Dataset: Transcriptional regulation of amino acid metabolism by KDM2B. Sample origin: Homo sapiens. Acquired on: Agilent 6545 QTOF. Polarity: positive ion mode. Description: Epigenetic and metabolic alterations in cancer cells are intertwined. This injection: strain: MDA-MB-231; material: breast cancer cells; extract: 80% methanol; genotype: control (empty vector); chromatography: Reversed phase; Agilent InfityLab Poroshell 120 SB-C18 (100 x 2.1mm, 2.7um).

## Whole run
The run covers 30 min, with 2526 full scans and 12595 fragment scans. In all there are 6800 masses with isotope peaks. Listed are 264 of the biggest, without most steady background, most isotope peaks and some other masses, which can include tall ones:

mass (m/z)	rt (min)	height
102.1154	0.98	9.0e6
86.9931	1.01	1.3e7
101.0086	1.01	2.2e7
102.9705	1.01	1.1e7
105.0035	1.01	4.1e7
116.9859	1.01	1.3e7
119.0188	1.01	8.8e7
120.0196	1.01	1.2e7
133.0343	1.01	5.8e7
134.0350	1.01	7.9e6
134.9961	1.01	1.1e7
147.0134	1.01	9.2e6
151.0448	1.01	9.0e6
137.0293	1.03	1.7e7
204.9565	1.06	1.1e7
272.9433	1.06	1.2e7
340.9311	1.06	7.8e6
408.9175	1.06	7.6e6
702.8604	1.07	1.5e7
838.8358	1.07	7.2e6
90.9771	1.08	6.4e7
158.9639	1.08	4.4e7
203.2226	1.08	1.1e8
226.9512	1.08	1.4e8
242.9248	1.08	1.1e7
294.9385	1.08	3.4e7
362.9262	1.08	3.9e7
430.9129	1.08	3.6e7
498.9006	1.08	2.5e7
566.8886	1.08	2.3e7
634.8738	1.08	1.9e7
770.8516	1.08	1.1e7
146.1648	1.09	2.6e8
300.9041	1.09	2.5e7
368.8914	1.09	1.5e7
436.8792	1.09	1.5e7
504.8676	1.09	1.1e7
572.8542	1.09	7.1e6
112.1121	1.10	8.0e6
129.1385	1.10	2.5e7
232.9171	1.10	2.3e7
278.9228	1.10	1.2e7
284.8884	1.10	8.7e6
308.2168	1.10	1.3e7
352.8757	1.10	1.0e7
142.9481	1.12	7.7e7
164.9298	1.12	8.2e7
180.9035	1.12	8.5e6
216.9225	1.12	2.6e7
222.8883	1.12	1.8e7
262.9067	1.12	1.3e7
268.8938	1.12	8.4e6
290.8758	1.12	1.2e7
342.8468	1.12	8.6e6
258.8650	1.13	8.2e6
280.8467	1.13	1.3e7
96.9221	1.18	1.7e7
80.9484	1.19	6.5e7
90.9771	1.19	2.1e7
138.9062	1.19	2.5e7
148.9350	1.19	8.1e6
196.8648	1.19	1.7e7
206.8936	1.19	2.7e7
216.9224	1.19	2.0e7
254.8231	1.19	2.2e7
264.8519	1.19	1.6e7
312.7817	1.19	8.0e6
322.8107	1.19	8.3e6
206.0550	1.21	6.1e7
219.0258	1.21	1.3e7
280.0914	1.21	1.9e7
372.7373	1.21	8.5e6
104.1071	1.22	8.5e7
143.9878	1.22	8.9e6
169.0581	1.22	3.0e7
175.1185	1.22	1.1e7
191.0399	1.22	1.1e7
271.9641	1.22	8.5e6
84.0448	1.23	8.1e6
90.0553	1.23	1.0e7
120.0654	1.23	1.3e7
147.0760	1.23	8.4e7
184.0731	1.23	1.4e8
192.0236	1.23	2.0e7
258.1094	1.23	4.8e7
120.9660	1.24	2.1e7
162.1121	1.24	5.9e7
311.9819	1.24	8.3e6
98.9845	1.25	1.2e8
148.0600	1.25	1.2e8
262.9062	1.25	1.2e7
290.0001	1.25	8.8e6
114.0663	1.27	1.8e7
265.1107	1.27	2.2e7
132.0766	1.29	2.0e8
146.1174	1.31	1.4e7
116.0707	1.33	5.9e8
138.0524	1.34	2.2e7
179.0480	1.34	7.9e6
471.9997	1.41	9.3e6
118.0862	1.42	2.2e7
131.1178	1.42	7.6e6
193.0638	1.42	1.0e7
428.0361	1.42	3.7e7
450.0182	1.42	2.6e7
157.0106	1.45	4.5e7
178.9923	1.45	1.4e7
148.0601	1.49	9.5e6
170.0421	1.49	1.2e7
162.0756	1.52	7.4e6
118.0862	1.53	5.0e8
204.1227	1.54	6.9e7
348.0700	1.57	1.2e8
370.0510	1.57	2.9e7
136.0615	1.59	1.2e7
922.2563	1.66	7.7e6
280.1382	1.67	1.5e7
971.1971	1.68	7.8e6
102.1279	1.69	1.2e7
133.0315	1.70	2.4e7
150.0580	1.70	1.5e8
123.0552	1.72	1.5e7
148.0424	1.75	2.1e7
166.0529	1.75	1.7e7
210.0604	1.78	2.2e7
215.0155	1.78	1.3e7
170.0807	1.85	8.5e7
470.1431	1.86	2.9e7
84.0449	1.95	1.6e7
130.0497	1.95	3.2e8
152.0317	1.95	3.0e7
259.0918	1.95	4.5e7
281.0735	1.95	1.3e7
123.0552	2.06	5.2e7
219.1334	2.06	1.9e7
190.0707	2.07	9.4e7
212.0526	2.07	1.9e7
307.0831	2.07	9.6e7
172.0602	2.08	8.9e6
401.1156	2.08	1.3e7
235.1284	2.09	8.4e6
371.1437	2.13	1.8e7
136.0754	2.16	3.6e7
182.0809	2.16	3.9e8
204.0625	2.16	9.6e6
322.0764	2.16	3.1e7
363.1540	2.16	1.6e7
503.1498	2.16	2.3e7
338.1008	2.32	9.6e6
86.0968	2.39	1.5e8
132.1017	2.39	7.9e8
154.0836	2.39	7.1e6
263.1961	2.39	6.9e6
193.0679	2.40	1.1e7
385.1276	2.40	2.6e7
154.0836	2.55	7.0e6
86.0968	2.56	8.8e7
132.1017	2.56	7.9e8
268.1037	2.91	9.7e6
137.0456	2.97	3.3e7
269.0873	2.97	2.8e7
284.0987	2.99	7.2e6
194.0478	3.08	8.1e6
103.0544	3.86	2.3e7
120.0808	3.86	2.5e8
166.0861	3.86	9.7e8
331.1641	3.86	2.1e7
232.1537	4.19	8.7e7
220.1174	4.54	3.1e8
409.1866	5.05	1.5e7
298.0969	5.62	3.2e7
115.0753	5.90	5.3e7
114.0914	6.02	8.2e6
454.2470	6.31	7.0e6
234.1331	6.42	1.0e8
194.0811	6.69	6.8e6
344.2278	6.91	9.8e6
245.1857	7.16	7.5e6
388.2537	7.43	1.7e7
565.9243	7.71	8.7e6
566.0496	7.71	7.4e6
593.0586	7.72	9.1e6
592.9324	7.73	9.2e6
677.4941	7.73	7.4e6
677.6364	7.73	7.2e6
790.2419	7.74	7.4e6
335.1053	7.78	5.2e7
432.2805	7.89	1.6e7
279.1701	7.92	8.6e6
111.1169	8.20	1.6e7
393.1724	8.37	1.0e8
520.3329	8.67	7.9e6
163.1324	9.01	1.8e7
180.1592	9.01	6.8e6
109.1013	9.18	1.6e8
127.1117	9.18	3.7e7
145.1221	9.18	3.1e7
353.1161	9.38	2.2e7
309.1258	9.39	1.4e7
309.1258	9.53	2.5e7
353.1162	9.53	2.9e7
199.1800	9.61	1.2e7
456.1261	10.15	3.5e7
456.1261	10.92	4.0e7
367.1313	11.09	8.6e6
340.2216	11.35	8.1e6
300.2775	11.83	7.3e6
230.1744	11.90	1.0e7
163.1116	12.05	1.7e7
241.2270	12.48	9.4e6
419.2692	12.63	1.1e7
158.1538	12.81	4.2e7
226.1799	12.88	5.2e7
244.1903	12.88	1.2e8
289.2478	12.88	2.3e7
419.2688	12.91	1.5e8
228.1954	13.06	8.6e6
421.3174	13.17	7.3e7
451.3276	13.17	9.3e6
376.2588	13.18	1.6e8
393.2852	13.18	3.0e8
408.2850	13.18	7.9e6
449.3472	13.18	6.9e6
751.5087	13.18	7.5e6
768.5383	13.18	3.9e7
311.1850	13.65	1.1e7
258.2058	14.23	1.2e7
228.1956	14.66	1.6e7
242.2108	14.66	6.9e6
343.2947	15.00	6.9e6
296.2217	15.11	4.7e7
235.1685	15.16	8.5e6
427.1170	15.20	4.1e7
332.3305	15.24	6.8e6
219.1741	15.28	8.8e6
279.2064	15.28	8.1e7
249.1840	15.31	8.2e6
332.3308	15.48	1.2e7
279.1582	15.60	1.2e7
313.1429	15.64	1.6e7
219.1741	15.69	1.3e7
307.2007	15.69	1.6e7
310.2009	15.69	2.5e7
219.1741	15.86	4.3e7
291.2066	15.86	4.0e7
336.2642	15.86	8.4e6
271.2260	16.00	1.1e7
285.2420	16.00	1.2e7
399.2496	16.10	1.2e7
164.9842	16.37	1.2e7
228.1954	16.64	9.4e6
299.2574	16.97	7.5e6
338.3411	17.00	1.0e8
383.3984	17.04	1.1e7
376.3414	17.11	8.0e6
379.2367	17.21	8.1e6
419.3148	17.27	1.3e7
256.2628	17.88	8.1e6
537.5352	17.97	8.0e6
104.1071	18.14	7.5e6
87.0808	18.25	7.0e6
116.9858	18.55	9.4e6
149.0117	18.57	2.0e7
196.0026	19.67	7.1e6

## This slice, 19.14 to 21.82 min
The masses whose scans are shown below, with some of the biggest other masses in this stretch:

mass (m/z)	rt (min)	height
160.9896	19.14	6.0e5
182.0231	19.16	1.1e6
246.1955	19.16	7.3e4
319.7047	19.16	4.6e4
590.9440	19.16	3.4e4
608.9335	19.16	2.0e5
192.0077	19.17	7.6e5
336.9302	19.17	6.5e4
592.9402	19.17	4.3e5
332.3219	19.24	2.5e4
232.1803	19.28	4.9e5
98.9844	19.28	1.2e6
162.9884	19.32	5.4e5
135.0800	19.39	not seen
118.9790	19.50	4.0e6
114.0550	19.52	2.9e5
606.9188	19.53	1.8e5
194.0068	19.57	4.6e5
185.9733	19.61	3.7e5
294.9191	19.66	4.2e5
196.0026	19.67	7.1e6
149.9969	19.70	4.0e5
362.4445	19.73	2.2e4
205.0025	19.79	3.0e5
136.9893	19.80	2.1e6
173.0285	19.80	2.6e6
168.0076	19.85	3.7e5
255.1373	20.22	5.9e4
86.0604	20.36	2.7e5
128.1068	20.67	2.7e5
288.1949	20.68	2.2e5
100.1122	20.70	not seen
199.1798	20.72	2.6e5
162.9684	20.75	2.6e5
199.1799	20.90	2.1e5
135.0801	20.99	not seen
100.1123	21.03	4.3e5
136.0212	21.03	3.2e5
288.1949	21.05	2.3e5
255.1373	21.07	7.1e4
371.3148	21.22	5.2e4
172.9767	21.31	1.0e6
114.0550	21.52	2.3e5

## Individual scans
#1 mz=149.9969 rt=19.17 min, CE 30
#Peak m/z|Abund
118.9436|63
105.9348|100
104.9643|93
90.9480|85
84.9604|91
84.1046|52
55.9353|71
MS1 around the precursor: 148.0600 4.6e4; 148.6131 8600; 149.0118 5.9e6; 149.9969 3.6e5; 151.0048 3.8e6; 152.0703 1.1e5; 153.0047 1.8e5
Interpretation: Likely inorganic or metal-containing ion.

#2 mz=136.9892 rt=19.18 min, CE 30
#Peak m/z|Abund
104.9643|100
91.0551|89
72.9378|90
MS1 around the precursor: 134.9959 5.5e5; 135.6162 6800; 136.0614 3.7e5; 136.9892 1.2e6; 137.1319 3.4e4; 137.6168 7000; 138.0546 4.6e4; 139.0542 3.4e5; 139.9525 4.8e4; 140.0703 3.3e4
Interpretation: Likely inorganic or metal-containing ion.

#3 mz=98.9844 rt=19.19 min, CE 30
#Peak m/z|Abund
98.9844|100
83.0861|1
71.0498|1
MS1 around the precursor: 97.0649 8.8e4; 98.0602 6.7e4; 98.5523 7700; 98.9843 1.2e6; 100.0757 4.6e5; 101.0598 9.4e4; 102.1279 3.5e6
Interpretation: Ion formula probably C2H4KO2+. Possibly formed in the source.

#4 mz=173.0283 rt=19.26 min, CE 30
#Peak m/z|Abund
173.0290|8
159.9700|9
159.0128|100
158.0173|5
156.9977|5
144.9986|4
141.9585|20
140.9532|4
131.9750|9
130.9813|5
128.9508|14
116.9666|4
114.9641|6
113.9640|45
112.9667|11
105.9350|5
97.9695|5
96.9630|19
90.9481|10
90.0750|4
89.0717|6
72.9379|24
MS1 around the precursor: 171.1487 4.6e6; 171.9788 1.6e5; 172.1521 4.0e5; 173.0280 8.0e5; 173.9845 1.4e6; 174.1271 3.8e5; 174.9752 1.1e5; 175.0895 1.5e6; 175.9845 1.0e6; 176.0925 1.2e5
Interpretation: Likely inorganic or metal-containing ion.

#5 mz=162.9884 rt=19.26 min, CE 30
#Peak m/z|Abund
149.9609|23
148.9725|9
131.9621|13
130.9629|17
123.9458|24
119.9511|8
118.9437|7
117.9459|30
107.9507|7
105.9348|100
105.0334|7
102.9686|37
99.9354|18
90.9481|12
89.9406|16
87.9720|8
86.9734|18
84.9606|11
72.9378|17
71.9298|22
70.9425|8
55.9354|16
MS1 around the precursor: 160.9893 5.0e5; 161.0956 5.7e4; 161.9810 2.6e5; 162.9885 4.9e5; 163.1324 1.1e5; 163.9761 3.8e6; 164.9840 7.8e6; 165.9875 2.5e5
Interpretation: Likely inorganic or metal-containing ion.

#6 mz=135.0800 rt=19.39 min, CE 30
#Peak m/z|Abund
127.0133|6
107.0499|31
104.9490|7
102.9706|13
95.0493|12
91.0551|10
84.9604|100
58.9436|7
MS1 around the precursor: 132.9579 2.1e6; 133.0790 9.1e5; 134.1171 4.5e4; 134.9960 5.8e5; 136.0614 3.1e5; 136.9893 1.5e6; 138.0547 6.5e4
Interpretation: Composition C9H11O+; not identified further. Much of the strong signal is not assigned to this ion.

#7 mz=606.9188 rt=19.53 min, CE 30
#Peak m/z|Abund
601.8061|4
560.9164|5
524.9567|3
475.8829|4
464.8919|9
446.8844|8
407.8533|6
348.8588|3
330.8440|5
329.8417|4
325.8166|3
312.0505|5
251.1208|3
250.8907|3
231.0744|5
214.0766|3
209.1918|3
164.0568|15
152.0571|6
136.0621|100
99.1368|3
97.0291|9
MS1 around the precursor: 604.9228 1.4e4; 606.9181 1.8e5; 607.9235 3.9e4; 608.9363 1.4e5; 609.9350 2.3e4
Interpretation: By mass alone: 164.0568 C6H6N5O+, 136.0621 C5H6N5+, 97.0291 C5H5O2+. Often a marker: 136.0621 (protonated adenine); isomers are possible.

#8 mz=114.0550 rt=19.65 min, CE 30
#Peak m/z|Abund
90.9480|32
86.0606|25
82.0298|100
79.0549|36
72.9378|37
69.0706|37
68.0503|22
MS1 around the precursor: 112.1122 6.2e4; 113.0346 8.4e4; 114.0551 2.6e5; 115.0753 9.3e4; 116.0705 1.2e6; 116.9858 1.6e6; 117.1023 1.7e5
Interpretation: Ion formula probably C5H8NO2+. Possibly formed in the source.
Peak assignments: 68.0503 = C4H6N+ (CH2O2 lost); 82.0298 = C4H4NO+ (CH4O lost); 86.0606 = C4H8NO+ (CO lost)

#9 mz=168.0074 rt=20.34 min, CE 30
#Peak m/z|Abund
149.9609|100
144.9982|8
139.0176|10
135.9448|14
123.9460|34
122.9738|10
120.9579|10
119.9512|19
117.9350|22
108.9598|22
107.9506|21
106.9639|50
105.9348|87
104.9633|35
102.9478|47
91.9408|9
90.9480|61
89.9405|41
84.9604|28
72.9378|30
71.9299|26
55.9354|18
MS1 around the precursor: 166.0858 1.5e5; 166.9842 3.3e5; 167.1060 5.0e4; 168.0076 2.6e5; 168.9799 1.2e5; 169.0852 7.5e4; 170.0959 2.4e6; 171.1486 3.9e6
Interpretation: Likely inorganic or metal-containing ion.

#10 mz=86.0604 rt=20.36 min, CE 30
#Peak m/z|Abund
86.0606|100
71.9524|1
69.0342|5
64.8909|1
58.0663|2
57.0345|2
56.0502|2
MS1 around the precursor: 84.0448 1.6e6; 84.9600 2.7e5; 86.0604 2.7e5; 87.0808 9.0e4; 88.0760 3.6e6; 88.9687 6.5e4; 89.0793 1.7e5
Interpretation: Likely formula C4H7NO ([M+H]+, ion C4H8NO+).
Possible structures for C4H7NO [M+H]+ (probability): Methacrylamide, C=C(C)C(N)=O: 0.14; 2-methylazetidin-3-one, CC1NCC1=O: 0.04; crotonoamide, CC=CC(N)=O: 0.04; 2-(aminomethyl)prop-2-enal, C=C(C=O)CN: 0.04; 2-aminocyclopropane-1-carbaldehyde, NC1CC1C=O: 0.04; not listed: 0.70
Peak assignments: 56.0502 = C3H6N+ (CH2O lost); 57.0345 = C3H5O+ (CH3N lost); 58.0663 = C3H8N+ (CO lost); 69.0342 = C4H5O+ (NH3 lost); 86.0606 = C4H8NO+ (precursor)

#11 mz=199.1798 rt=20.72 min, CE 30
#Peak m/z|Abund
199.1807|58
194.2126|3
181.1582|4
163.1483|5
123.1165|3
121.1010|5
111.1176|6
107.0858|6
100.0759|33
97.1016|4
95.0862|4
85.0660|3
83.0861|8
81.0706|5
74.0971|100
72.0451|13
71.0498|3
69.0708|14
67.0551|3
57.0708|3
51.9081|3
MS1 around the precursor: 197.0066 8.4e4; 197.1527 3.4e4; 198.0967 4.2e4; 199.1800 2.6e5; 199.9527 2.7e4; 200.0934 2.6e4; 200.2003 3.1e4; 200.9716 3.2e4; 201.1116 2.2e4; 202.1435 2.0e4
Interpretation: Likely formula C11H22N2O ([M+H]+, ion C11H23N2O+).
Possible structures for C11H22N2O [M+H]+ (probability): 3-cyclohexyl-1,1-diethylurea, CCN(CC)C(=O)NC1CCCCC1: 0.27; not listed: 0.73
Peak assignments: 69.0708 = C5H9+; 72.0451 = C3H6NO+; 74.0971 = C4H12N+; 81.0706 = C6H9+; 83.0861 = C6H11+; 97.1016 = C7H13+; 100.0759 = C5H10NO+ (C6H13N lost); 107.0858 = C8H11+; 111.1176 = C8H15+ (C3H8N2O lost); 121.1010 = C9H13+; 199.1807 = C11H23N2O+ (precursor)

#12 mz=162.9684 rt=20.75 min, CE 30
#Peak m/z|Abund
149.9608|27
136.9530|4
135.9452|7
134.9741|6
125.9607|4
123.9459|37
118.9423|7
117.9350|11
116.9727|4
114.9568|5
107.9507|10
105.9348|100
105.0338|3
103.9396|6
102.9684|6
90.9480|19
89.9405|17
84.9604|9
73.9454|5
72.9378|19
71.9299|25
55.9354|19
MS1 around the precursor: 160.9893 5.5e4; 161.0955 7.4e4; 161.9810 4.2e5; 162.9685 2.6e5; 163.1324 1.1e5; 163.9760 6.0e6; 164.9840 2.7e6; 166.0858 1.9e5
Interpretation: Likely inorganic or metal-containing ion.

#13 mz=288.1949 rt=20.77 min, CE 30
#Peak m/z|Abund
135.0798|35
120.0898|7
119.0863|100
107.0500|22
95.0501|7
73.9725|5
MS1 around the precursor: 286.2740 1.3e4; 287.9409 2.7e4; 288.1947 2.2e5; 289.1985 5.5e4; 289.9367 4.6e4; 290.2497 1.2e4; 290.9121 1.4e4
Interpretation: Likely formula C18H22O2 ([M+NH4]+, ion C18H26NO2+).
Possible structures for C18H22O2 [M+NH4]+ (probability): Dicumyl peroxide, CC(C)(OOC(C)(C)c1ccccc1)c1ccccc1: 0.10; not listed: 0.90
Peak assignments: 95.0501 = C6H7O+; 107.0500 = C7H7O+; 119.0863 = C9H11+

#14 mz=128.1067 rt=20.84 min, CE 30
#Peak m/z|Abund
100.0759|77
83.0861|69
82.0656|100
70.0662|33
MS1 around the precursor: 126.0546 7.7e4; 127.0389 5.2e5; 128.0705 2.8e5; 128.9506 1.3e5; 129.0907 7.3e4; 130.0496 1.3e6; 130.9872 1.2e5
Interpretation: Likely formula C7H13NO ([M+H]+, ion C7H14NO+).
Peak assignments: 70.0662 = C4H8N+ (C3H6O lost); 82.0656 = C5H8N+ (C2H6O lost); 83.0861 = C6H11+ (CH3NO lost); 100.0759 = C5H10NO+ (C2H4 lost)

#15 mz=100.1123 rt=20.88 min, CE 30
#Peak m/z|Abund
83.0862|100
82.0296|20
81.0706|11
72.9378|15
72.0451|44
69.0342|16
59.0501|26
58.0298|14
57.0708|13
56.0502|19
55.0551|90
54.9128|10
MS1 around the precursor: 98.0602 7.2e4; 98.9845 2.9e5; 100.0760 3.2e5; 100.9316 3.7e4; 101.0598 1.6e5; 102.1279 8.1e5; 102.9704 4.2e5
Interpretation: Likely formula C6H13N ([M+H]+, ion C6H14N+).
Possible structures for C6H13N [M+H]+ (probability): Cyclohexylamine, NC1CCCCC1: 0.43; not listed: 0.57
Peak assignments: 55.0551 = C4H7+ (C2H7N lost); 56.0502 = C3H6N+ (C3H8 lost); 57.0708 = C4H9+ (C2H5N lost); 83.0862 = C6H11+ (NH3 lost)

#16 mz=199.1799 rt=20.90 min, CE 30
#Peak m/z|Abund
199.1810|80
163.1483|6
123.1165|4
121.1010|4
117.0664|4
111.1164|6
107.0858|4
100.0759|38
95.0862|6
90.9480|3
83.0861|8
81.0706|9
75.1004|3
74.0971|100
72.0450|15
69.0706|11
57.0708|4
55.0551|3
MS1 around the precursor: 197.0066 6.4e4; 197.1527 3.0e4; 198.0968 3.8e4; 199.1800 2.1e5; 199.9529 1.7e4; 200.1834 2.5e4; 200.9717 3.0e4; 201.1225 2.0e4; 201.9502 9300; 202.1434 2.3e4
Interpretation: Likely formula C11H22N2O ([M+H]+, ion C11H23N2O+).
Possible structures for C11H22N2O [M+H]+ (probability): 3-cyclohexyl-1,1-diethylurea, CCN(CC)C(=O)NC1CCCCC1: 0.27; not listed: 0.73
Peak assignments: 57.0708 = C4H9+; 69.0706 = C5H9+; 72.0450 = C3H6NO+; 74.0971 = C4H12N+; 81.0706 = C6H9+; 83.0861 = C6H11+; 95.0862 = C7H11+; 100.0759 = C5H10NO+ (C6H13N lost); 107.0858 = C8H11+; 111.1164 = C8H15+ (C3H8N2O lost); 121.1010 = C9H13+; 199.1810 = C11H23N2O+ (precursor)

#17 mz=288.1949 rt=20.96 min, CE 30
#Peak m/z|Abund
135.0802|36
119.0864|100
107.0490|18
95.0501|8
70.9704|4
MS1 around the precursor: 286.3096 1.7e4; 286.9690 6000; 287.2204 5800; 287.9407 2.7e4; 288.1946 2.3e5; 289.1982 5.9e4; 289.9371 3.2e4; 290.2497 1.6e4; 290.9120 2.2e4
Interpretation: Likely formula C18H22O2 ([M+NH4]+, ion C18H26NO2+).
Possible structures for C18H22O2 [M+NH4]+ (probability): Dicumyl peroxide, CC(C)(OOC(C)(C)c1ccccc1)c1ccccc1: 0.10; not listed: 0.90
Peak assignments: 95.0501 = C6H7O+; 107.0490 = C7H7O+; 119.0864 = C9H11+; 135.0802 = C9H11O+

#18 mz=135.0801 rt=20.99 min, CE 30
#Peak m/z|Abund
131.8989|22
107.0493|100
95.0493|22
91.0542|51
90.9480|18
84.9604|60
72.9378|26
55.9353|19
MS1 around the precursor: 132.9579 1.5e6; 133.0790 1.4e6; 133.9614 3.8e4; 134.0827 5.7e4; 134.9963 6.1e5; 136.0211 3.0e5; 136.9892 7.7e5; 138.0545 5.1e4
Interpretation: Composition C9H11O+; not identified further.
Peak assignments: 91.0542 = C7H7+ (C2H4O lost); 95.0493 = C6H7O+ (C3H4 lost); 107.0493 = C7H7O+ (C2H4 lost)

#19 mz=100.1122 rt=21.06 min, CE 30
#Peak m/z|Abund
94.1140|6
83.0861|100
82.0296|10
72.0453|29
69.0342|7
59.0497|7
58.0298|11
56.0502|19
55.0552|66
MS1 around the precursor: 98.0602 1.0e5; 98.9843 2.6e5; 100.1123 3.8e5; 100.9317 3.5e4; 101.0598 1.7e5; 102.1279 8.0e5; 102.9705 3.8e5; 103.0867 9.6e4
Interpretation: Likely formula C6H13N ([M+H]+, ion C6H14N+).
Possible structures for C6H13N [M+H]+ (probability): Cyclohexylamine, NC1CCCCC1: 0.43; not listed: 0.57
Peak assignments: 55.0552 = C4H7+ (C2H7N lost); 56.0502 = C3H6N+ (C3H8 lost); 83.0861 = C6H11+ (NH3 lost)

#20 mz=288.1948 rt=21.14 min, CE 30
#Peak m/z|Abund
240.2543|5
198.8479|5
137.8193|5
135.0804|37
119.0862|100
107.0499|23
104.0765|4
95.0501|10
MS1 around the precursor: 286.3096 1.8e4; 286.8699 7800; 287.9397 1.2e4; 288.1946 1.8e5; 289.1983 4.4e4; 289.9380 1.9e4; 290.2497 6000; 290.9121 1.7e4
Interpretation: Likely formula C18H22O2 ([M+NH4]+, ion C18H26NO2+). Class: Benzene and substituted derivatives.
Possible structures for C18H22O2 [M+NH4]+ (probability): Dicumyl peroxide, CC(C)(OOC(C)(C)c1ccccc1)c1ccccc1: 0.10; not listed: 0.90
Peak assignments: 95.0501 = C6H7O+; 107.0499 = C7H7O+; 119.0862 = C9H11+; 135.0804 = C9H11O+

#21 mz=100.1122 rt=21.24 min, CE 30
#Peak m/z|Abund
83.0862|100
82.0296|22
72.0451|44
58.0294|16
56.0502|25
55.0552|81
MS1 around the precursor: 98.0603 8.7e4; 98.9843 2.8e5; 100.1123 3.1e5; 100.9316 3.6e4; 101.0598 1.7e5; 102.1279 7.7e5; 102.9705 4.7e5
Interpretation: Likely formula C6H13N ([M+H]+, ion C6H14N+).
Possible structures for C6H13N [M+H]+ (probability): Cyclohexylamine, NC1CCCCC1: 0.43; not listed: 0.57
Peak assignments: 55.0552 = C4H7+ (C2H7N lost); 56.0502 = C3H6N+ (C3H8 lost); 83.0862 = C6H11+ (NH3 lost)

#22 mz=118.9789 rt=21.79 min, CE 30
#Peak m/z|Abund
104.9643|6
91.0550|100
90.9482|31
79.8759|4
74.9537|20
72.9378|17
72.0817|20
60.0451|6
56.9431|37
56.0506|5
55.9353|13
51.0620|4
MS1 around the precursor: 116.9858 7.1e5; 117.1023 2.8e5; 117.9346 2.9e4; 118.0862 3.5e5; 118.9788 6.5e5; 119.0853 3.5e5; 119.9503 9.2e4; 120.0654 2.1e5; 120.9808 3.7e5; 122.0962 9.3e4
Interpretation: Likely inorganic or metal-containing ion.

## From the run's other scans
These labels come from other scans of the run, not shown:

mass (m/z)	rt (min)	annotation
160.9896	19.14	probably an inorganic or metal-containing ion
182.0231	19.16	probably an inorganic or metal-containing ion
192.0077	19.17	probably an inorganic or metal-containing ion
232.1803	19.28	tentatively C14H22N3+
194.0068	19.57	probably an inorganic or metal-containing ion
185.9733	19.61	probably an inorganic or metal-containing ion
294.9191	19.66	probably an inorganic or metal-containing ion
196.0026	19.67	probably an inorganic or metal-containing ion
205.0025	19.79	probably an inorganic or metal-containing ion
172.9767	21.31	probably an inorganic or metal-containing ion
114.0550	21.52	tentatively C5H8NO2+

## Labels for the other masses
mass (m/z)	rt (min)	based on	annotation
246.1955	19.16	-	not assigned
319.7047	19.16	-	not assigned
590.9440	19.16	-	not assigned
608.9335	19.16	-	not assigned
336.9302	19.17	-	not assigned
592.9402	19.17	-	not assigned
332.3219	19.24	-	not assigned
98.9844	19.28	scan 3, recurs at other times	tentatively C2H4KO2+ (perhaps background, or a peak's tail)
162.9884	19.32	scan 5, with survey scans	probably an isotope peak of 160.9896
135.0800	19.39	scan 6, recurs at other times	probably C9H11O+ (the spectrum may be mixed) (not in the survey scan, so doubtful) (perhaps background, or a peak's tail)
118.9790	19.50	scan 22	probably an inorganic or metal-containing ion
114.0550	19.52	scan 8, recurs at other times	tentatively C5H8NO2+ (perhaps background, or a peak's tail)
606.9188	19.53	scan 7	not assigned
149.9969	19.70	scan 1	probably an inorganic or metal-containing ion
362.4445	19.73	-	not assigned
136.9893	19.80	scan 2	probably an inorganic or metal-containing ion
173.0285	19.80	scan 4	probably an inorganic or metal-containing ion
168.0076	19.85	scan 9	probably an inorganic or metal-containing ion
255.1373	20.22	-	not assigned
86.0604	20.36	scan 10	probably C4H7NO [M+H]+
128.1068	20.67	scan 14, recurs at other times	probably C7H13NO [M+H]+ (perhaps background, or a peak's tail)
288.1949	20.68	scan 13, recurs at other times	probably C18H22O2 [M+NH4]+ (perhaps background, or a peak's tail)
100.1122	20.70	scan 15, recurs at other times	probably C6H13N [M+H]+ (not in the survey scan, so doubtful) (perhaps background, or a peak's tail)
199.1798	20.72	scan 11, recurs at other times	probably C11H22N2O [M+H]+ (perhaps background, or a peak's tail)
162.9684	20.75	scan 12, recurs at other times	probably an inorganic or metal-containing ion (perhaps background, or a peak's tail)
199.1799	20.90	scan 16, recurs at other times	probably C11H22N2O [M+H]+ (perhaps background, or a peak's tail)
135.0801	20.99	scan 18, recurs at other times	C9H11O+ (not in the survey scan, so doubtful) (perhaps background, or a peak's tail)
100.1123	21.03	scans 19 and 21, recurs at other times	probably C6H13N [M+H]+ (perhaps background, or a peak's tail)
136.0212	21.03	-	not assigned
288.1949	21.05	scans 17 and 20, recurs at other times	probably C18H22O2 [M+NH4]+ (perhaps background, or a peak's tail)
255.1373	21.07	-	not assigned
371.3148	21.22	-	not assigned